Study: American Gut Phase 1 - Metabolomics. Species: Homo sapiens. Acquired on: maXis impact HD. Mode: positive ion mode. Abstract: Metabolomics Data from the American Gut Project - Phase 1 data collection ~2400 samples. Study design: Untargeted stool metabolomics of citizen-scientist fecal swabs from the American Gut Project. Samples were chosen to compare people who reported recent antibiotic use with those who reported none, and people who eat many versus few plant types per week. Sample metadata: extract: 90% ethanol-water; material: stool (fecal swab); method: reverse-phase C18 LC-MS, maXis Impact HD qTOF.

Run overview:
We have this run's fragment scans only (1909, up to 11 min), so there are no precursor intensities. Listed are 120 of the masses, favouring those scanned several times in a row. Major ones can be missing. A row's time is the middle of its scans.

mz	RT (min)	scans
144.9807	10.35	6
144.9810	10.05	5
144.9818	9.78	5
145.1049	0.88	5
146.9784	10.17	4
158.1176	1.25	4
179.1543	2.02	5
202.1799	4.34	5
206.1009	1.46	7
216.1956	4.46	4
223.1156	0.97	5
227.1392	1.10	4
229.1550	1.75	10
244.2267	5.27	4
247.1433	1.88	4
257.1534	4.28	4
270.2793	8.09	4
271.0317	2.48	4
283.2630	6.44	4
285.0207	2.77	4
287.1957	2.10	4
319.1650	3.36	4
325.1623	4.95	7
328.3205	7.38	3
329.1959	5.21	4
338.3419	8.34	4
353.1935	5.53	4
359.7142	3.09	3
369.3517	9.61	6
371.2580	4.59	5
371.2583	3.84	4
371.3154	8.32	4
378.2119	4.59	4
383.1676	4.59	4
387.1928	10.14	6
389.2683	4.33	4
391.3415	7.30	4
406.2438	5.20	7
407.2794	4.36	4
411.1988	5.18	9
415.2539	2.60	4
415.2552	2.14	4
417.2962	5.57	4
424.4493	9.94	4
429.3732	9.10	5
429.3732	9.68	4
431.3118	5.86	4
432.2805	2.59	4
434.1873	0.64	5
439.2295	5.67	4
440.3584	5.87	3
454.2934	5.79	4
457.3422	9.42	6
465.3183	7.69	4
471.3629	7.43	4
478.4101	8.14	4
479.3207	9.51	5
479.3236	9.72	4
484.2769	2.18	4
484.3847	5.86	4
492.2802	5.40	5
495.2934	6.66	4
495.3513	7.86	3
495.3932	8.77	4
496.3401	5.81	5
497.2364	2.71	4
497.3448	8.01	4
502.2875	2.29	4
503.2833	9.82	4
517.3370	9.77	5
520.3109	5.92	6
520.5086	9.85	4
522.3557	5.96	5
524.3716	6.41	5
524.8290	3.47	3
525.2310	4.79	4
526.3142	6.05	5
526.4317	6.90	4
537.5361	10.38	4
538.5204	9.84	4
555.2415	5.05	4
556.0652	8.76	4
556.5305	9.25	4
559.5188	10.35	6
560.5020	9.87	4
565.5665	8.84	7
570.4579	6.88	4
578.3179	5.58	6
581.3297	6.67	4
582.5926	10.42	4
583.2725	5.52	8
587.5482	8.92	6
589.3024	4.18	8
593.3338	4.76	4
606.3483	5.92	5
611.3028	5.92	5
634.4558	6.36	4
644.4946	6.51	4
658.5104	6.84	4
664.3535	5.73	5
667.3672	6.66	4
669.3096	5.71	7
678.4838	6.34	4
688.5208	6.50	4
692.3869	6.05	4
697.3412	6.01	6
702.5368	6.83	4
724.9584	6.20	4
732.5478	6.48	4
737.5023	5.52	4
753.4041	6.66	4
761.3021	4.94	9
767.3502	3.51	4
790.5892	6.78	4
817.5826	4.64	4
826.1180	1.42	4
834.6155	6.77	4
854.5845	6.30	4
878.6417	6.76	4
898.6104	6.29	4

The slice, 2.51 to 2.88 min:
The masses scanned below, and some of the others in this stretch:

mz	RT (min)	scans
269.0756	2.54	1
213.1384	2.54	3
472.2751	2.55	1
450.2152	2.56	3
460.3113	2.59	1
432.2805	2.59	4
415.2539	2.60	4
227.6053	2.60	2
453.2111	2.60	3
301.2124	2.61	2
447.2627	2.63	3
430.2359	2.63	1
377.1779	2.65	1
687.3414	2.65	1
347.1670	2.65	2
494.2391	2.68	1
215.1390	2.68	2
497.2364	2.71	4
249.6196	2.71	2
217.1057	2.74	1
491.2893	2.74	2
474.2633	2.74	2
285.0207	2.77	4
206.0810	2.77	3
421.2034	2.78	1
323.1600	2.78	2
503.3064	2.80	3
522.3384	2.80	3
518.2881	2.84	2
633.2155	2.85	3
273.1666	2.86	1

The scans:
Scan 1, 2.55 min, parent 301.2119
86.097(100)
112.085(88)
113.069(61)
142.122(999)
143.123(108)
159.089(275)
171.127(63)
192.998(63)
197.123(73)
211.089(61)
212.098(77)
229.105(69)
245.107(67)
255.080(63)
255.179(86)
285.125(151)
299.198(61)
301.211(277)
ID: Tentative composition C15H29N2O4+. (p = 0.59). Class: Carboxylic acids and derivatives.
Assigned peaks:
- 86.097 = C5H12N+
- 142.122 = C8H16NO+
- 301.211 = C15H29N2O4+ precursor

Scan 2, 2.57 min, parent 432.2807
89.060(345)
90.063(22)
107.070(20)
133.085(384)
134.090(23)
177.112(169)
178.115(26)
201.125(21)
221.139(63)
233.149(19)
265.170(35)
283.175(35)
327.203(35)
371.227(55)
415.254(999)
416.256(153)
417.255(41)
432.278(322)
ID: [M+NH4]+ of C18H38O10, probably Nonaethylene glycol, OCCOCCOCCOCCOCCOCCOCCOCCOCCO. (p = 0.87). Class: Organooxygen compounds.
Structure candidates for C18H38O10 [M+NH4]+, most likely first:
- Nonaethylene glycol, OCCOCCOCCOCCOCCOCCOCCOCCOCCO, p=0.87
- other, p=0.13
Assigned peaks:
- 89.060 = C4H9O2+ from *CCOCCO
- 133.085 = C6H13O3+ from *CCOCCOCCO
- 177.112 = C8H17O4+ from *CCOCCOCCOCCO
- 221.139 = C10H21O5+ from *CCOCCOCCOCCOCCO
- 371.227 = C16H35O9+ from *OCCOCCOCCOCCOCCOCCOCCOCCO
- 415.254 = C18H39O10+ loss of NH3
- 432.278 = C18H42NO10+ precursor

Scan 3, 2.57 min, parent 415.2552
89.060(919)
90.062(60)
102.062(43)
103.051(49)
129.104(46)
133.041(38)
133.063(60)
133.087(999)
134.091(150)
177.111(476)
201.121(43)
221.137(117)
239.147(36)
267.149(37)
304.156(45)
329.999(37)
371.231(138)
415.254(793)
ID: Elutes with scan 2, and together they fit one molecule, C18H38O10, as [M+NH4]+ there and [M+H]+ here. [M+H]+ of C18H38O10, probably Nonaethylene glycol, OCCOCCOCCOCCOCCOCCOCCOCCOCCO. (p = 0.87). Class: Organooxygen compounds. A better scan would help confirm this.
Structure candidates for C18H38O10 [M+H]+, most likely first:
- Nonaethylene glycol, OCCOCCOCCOCCOCCOCCOCCOCCOCCO, p=0.87
- other, p=0.13
Assigned peaks:
- 89.060 = C4H9O2+ from *CCOCCO
- 133.087 = C6H13O3+ from *CCOCCOCCO
- 177.111 = C8H17O4+ from *CCOCCOCCOCCO
- 415.254 = C18H39O10+ precursor

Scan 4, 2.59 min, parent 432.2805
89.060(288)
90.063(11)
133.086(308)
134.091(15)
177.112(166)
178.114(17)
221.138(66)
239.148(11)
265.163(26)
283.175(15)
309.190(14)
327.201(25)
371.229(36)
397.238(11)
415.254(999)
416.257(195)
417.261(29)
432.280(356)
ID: [M+NH4]+ of C18H38O10, probably Nonaethylene glycol, OCCOCCOCCOCCOCCOCCOCCOCCOCCO. (p = 0.87). Class: Organooxygen compounds.
Structure candidates for C18H38O10 [M+NH4]+, most likely first:
- Nonaethylene glycol, OCCOCCOCCOCCOCCOCCOCCOCCOCCO, p=0.87
- other, p=0.13
Assigned peaks:
- 89.060 = C4H9O2+ from *CCOCCO
- 133.086 = C6H13O3+ from *CCOCCOCCO
- 177.112 = C8H17O4+ from *CCOCCOCCOCCO
- 221.138 = C10H21O5+ from *CCOCCOCCOCCOCCO
- 415.254 = C18H39O10+ loss of NH3
- 432.280 = C18H42NO10+ precursor

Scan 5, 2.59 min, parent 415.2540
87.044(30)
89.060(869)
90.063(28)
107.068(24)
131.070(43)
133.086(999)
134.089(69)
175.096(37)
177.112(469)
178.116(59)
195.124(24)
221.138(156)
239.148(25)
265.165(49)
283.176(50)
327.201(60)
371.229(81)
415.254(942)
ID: Comes out with scan 2, and together they fit one molecule, C18H38O10, as [M+NH4]+ there and [M+H]+ here. Neutral formula C18H38O10 ([M+H]+); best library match Nonaethylene glycol, SMILES OCCOCCOCCOCCOCCOCCOCCOCCOCCO. Compound class: Organooxygen compounds.
Assigned peaks:
- 87.044 = C4H7O2+
- 89.060 = C4H9O2+ from *CCOCCO
- 131.070 = C6H11O3+
- 133.086 = C6H13O3+ from *CCOCCOCCO
- 175.096 = C8H15O4+
- 177.112 = C8H17O4+ from *CCOCCOCCOCCO
- 221.138 = C10H21O5+ from *CCOCCOCCOCCOCCO
- 239.148 = C10H23O6+ from *OCCOCCOCCOCCOCCO
- 265.165 = C12H25O6+ from *CCOCCOCCOCCOCCOCCO
- 283.176 = C12H27O7+ from *OCCOCCOCCOCCOCCOCCO
- 327.201 = C14H31O8+ from *OCCOCCOCCOCCOCCOCCOCCO
- 415.254 = C18H39O10+ precursor

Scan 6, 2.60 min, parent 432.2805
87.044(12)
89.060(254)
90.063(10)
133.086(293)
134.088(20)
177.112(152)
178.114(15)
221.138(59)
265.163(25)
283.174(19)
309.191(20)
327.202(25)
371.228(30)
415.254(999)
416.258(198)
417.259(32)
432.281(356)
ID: [M+NH4]+ of C18H38O10, probably Nonaethylene glycol, OCCOCCOCCOCCOCCOCCOCCOCCOCCO. (p = 0.87). Class: Organooxygen compounds.
Structure candidates for C18H38O10 [M+NH4]+, most likely first:
- Nonaethylene glycol, OCCOCCOCCOCCOCCOCCOCCOCCOCCO, p=0.87
- other, p=0.13
Assigned peaks:
- 89.060 = C4H9O2+ from *CCOCCO
- 133.086 = C6H13O3+ from *CCOCCOCCO
- 177.112 = C8H17O4+ from *CCOCCOCCOCCO
- 221.138 = C10H21O5+ from *CCOCCOCCOCCOCCO
- 415.254 = C18H39O10+ loss of NH3
- 432.281 = C18H42NO10+ precursor

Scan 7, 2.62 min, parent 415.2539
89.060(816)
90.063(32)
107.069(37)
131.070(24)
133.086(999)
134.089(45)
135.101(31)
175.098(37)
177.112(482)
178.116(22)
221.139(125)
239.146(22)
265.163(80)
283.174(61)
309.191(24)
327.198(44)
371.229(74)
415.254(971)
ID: Comes out with scan 2, and the two masses fit one molecule, C18H38O10, as [M+NH4]+ there and [M+H]+ here. [M+H]+, C18H38O10, OCCOCCOCCOCCOCCOCCOCCOCCOCCO, Nonaethylene glycol [level 2]. Class: Organic oxygen compounds / Organooxygen compounds.
Assigned peaks:
- 89.060 = C4H9O2+ from *CCOCCO
- 107.069 = C4H11O3+ from *OCCOCCO
- 131.070 = C6H11O3+
- 133.086 = C6H13O3+ from *CCOCCOCCO
- 177.112 = C8H17O4+ from *CCOCCOCCOCCO
- 221.139 = C10H21O5+ from *CCOCCOCCOCCOCCO
- 265.163 = C12H25O6+ from *CCOCCOCCOCCOCCOCCO
- 309.191 = C14H29O7+ from *CCOCCOCCOCCOCCOCCOCCO
- 371.229 = C16H35O9+ loss of C2H4O
- 415.254 = C18H39O10+ precursor

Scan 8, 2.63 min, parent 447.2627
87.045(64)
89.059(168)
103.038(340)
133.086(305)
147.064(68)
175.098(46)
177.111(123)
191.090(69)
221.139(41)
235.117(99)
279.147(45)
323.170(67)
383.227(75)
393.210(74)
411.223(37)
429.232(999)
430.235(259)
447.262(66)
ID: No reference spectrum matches. No confident formula. Low-mass fragments fit 133.086 C6H13O3+, 103.038 C4H7O3+. Commonly read as 133.086 (polyethylene glycol unit), though other structures fit.

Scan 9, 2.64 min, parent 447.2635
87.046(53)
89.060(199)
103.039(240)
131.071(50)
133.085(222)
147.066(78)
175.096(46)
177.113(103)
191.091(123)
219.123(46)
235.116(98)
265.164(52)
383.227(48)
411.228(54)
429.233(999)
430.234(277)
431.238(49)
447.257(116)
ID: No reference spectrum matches. No confident formula. Low-mass fragments fit 147.066 C7H7N4+, 103.039 C4H7O3+, 89.060 C4H9O2+. Commonly read as 89.060 (polyethylene glycol unit), though other structures fit.

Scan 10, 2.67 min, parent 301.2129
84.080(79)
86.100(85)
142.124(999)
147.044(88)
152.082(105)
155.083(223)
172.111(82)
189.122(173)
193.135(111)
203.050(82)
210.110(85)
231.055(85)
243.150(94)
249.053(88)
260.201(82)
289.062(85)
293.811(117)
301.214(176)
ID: Tentative composition C15H29N2O4+. Some main peaks are unassigned, so the spectrum may be mixed.

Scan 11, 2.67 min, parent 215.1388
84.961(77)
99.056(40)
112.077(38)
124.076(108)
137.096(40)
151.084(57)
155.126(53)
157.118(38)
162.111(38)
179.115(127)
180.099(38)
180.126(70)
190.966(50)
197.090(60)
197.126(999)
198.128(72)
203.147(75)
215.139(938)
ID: [M+H]+ of C10H18N2O3, probably Dethiobiotin, CC1NC(=O)NC1CCCCCC(=O)O.

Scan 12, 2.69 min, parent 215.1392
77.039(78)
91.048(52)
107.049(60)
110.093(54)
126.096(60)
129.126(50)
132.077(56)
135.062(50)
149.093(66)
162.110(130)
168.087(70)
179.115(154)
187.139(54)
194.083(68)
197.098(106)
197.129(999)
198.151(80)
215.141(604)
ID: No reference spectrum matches. No confident formula. Losses from the precursor: H2O to 197.129. Low-mass fragments fit 77.039 C6H5+.

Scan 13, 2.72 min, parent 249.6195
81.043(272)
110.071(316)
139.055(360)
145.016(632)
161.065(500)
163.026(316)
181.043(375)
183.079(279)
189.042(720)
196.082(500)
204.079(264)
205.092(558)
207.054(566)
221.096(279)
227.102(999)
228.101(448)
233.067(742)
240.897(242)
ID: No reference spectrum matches. No confident formula.

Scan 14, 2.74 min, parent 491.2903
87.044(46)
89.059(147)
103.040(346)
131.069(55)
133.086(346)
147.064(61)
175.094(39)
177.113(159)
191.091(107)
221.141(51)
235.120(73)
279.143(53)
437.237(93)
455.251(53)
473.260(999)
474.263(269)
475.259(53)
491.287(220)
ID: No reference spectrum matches. No confident formula. Low-mass fragments fit 133.086 C6H13O3+, 103.040 C4H7O3+, 89.059 C4H9O2+. Commonly read as 133.086 (polyethylene glycol unit), though other structures fit.

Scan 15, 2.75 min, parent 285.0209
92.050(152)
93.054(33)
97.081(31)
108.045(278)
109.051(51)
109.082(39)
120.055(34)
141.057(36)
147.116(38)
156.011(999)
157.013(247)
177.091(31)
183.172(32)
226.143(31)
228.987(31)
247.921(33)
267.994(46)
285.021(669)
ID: [M+H]+ of C10H9ClN4O2S, probably Sulfachloropyridazine, Nc1ccc(S(=O)(=O)Nc2ccc(Cl)nn2)cc1. (p = 0.86). Class: Benzene and substituted derivatives.
Structure candidates for C10H9ClN4O2S [M+H]+, most likely first:
- Sulfachloropyridazine, Nc1ccc(S(=O)(=O)Nc2ccc(Cl)nn2)cc1, p=0.86
- Sulfaclozine, Nc1ccc(S(=O)(=O)Nc2cncc(Cl)n2)cc1, p=0.04
- other, p=0.10
Assigned peaks:
- 92.050 = C6H6N+ from *c1ccc(N)cc1
- 108.045 = C6H6NO+
- 109.051 = C4H5N4+
- 156.011 = C6H6NO2S+ from *S(=O)(=O)c1ccc(N)cc1
- 267.994 = C10H7ClN3O2S+ loss of NH3
- 285.021 = C10H10ClN4O2S+ precursor

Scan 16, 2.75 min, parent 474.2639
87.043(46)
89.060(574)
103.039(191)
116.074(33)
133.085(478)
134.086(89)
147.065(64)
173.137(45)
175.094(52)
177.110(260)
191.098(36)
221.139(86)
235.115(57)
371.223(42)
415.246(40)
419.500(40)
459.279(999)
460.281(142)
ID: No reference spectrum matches. No confident formula. Low-mass fragments fit 103.039 C4H7O3+, 89.060 C4H9O2+. Commonly read as 89.060 (polyethylene glycol unit), though other structures fit.

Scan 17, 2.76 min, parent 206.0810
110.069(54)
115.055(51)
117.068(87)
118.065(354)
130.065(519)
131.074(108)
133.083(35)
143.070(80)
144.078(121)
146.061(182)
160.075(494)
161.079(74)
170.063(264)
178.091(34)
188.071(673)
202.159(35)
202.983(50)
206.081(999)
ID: Neutral formula C11H11NO3 ([M+H]+); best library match Indolelactic acid, SMILES O=C(O)C(O)Cc1c[nH]c2ccccc12. (Indoles and derivatives).
Assigned peaks:
- 115.055 = C9H7+ loss of C2H5NO3
- 118.065 = C8H8N+ from *c1c[nH]c2ccccc12
- 130.065 = C9H8N+ indolylmethyl (quinolinium)
- 131.074 = C9H9N+•
- 146.061 = C9H8NO+ loss of C2H4O2
- 160.075 = C10H10NO+ loss of CH2O2
- 188.071 = C11H10NO2+ loss of H2O
- 206.081 = C11H12NO3+ precursor

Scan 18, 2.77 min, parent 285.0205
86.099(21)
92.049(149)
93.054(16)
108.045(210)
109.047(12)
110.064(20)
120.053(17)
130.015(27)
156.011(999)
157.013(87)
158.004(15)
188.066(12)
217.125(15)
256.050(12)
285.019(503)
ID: Sulfachloropyridazine, C10H9ClN4O2S, [M+H]+, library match (level 2). SMILES Nc1ccc(S(=O)(=O)Nc2ccc(Cl)nn2)cc1 Could also be Sulfaclozine (Nc1ccc(S(=O)(=O)Nc2cncc(Cl)n2)cc1). (Benzenoids > Benzene and substituted derivatives).
Assigned peaks:
- 92.049 = C6H6N+
- 108.045 = C6H6NO+
- 156.011 = C6H6NO2S+
- 285.019 = C10H10ClN4O2S+ precursor

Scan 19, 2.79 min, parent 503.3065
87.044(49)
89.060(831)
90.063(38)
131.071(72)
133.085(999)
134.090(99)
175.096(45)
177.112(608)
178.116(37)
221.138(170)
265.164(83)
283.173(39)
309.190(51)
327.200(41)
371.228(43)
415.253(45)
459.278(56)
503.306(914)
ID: Neutral formula C22H46O12 ([M+H]+); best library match undecaethylene glycol, SMILES OCCOCCOCCOCCOCCOCCOCCOCCOCCOCCOCCO. Compound class: Organic oxygen compounds / Organooxygen compounds.
Assigned peaks:
- 87.044 = C4H7O2+
- 89.060 = C4H9O2+ from *CCOCCO
- 131.071 = C6H11O3+
- 133.085 = C6H13O3+ from *CCOCCOCCO
- 175.096 = C8H15O4+
- 177.112 = C8H17O4+ from *CCOCCOCCOCCO
- 221.138 = C10H21O5+ from *CCOCCOCCOCCOCCO
- 265.164 = C12H25O6+ from *CCOCCOCCOCCOCCOCCO
- 327.200 = C14H31O8+ from *OCCOCCOCCOCCOCCOCCOCCO
- 503.306 = C22H47O12+ precursor

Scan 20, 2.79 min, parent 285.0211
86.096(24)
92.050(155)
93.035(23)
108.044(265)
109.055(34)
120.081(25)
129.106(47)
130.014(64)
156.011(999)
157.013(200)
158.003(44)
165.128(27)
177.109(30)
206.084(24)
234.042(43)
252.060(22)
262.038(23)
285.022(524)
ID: [M+H]+ of C10H9ClN4O2S; a weak lead is Sulfaclozine, Nc1ccc(S(=O)(=O)Nc2cncc(Cl)n2)cc1 or something close to it. (p = 0.60). Class: Benzene and substituted derivatives. A better scan would help confirm this.
Assigned peaks:
- 92.050 = C6H6N+
- 108.044 = C6H6NO+
- 156.011 = C6H6NO2S+
- 285.022 = C10H10ClN4O2S+ precursor

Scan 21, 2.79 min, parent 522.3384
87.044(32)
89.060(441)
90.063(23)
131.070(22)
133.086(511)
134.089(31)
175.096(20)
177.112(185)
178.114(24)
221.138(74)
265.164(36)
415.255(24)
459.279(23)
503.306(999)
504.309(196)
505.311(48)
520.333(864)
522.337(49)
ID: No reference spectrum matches. No confident formula. Low-mass fragments fit 133.086 C6H13O3+, 89.060 C4H9O2+. Commonly read as 133.086 (polyethylene glycol unit), 89.060 (polyethylene glycol unit), though other structures fit.

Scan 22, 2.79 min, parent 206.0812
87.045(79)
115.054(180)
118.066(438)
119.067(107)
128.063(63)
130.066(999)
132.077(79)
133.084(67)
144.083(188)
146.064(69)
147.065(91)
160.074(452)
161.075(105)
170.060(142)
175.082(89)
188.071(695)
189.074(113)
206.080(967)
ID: C11H11NO3, seen as [M+H]+. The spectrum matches Indolelactic acid, C(=O)(O)C(O)Cc1c[nH]c2ccccc12 (MSI level 2). (Organoheterocyclic compounds / Indoles and derivatives).
Assigned peaks:
- 115.054 = C9H7+ loss of C2H5NO3
- 118.066 = C8H8N+ from *c1c[nH]c2ccccc12
- 130.066 = C9H8N+ indolylmethyl (quinolinium)
- 170.060 = C11H8NO+ loss of 2 H2O
- 188.071 = C11H10NO2+ loss of H2O
- 206.080 = C11H12NO3+ precursor

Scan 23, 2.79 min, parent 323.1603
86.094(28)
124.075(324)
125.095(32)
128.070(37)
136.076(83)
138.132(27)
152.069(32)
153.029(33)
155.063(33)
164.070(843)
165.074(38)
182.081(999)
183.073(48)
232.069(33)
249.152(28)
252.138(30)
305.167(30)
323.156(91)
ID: Tentative composition C16H23N2O5+. (p = 0.51).
Assigned peaks:
- 124.075 = C7H10NO+
- 136.076 = C8H10NO+
- 164.070 = C9H10NO2+
- 182.081 = C9H12NO3+
- 323.156 = C16H23N2O5+ precursor

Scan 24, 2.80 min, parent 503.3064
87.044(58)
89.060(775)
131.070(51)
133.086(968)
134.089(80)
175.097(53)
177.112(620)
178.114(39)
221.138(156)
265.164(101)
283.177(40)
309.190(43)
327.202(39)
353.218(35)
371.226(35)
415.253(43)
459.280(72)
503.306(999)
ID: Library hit: undecaethylene glycol; C22H46O12; [M+H]+; OCCOCCOCCOCCOCCOCCOCCOCCOCCOCCOCCO. (Organic oxygen compounds > Organooxygen compounds).
Assigned peaks:
- 87.044 = C4H7O2+
- 89.060 = C4H9O2+ from *CCOCCO
- 131.070 = C6H11O3+
- 133.086 = C6H13O3+ from *CCOCCOCCO
- 175.097 = C8H15O4+
- 177.112 = C8H17O4+ from *CCOCCOCCOCCO
- 221.138 = C10H21O5+ from *CCOCCOCCOCCOCCO
- 265.164 = C12H25O6+ from *CCOCCOCCOCCOCCOCCO
- 327.202 = C14H31O8+ from *OCCOCCOCCOCCOCCOCCOCCO
- 459.280 = C20H43O11+ loss of C2H4O
- 503.306 = C22H47O12+ precursor

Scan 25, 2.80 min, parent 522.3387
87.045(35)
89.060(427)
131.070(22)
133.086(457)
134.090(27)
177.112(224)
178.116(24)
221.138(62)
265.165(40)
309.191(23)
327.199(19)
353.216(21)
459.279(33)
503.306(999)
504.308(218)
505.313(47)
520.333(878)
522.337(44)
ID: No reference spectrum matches. No confident formula. Low-mass fragments fit 133.086 C6H13O3+, 89.060 C4H9O2+. Commonly read as 133.086 (polyethylene glycol unit), 89.060 (polyethylene glycol unit), though other structures fit.

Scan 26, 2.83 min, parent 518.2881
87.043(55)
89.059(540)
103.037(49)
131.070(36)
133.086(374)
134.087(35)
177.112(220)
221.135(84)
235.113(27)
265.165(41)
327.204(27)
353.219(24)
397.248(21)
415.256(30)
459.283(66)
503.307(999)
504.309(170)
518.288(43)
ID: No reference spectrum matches. No confident formula. Low-mass fragments fit 133.086 C6H13O3+, 89.059 C4H9O2+. Commonly read as 133.086 (polyethylene glycol unit), 89.059 (polyethylene glycol unit), though other structures fit.

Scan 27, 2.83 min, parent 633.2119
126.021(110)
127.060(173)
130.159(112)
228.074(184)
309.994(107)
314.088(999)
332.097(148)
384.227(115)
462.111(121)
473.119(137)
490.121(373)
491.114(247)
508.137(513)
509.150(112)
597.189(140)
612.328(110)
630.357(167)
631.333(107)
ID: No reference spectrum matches. No confident formula. Losses from the precursor: 2 H2O to 597.189. Low-mass fragments fit 130.159 C8H20N+.

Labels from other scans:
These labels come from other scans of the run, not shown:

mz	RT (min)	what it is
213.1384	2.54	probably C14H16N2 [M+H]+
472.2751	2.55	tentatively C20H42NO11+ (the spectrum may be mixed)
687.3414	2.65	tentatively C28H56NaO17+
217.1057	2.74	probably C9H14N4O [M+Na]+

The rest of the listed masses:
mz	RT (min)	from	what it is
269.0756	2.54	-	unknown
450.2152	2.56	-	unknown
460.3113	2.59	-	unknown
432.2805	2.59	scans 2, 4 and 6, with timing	probably [M+NH4]+ of the molecule that gives 415.2539 (likely Nonaethylene glycol), usually a lab contaminant
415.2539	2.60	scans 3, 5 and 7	likely Nonaethylene glycol, C18H38O10 [M+H]+, usually a lab contaminant
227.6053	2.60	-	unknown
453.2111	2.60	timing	probably [M+K]+ of the molecule that gives 415.2539 (likely Nonaethylene glycol), usually a lab contaminant
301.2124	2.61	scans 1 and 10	tentatively C15H29N2O4+
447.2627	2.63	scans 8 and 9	unknown
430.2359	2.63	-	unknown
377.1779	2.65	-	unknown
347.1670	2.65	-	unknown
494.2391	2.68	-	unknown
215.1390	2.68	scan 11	likely Dethiobiotin, C10H18N2O3 [M+H]+
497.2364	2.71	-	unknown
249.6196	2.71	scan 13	unknown
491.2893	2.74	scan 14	unknown
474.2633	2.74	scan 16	unknown
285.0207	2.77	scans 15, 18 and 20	likely Sulfachloropyridazine, C10H9ClN4O2S [M+H]+, often an added standard
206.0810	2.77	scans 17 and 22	putatively Indolelactic acid, C11H11NO3 [M+H]+
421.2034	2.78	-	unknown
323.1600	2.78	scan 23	tentatively C16H23N2O5+
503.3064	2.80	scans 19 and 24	putatively undecaethylene glycol, C22H46O12 [M+H]+, usually a lab contaminant
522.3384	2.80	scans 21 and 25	unknown
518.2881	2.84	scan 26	unknown
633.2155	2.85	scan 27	unknown
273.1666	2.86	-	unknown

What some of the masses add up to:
- At 2.60 min, 3 masses probably come from one molecule, likely Nonaethylene glycol (C18H38O10), usually a lab contaminant: 415.2539 [M+H]+, 432.2805 [M+NH4]+ and 453.2111 [M+K]+.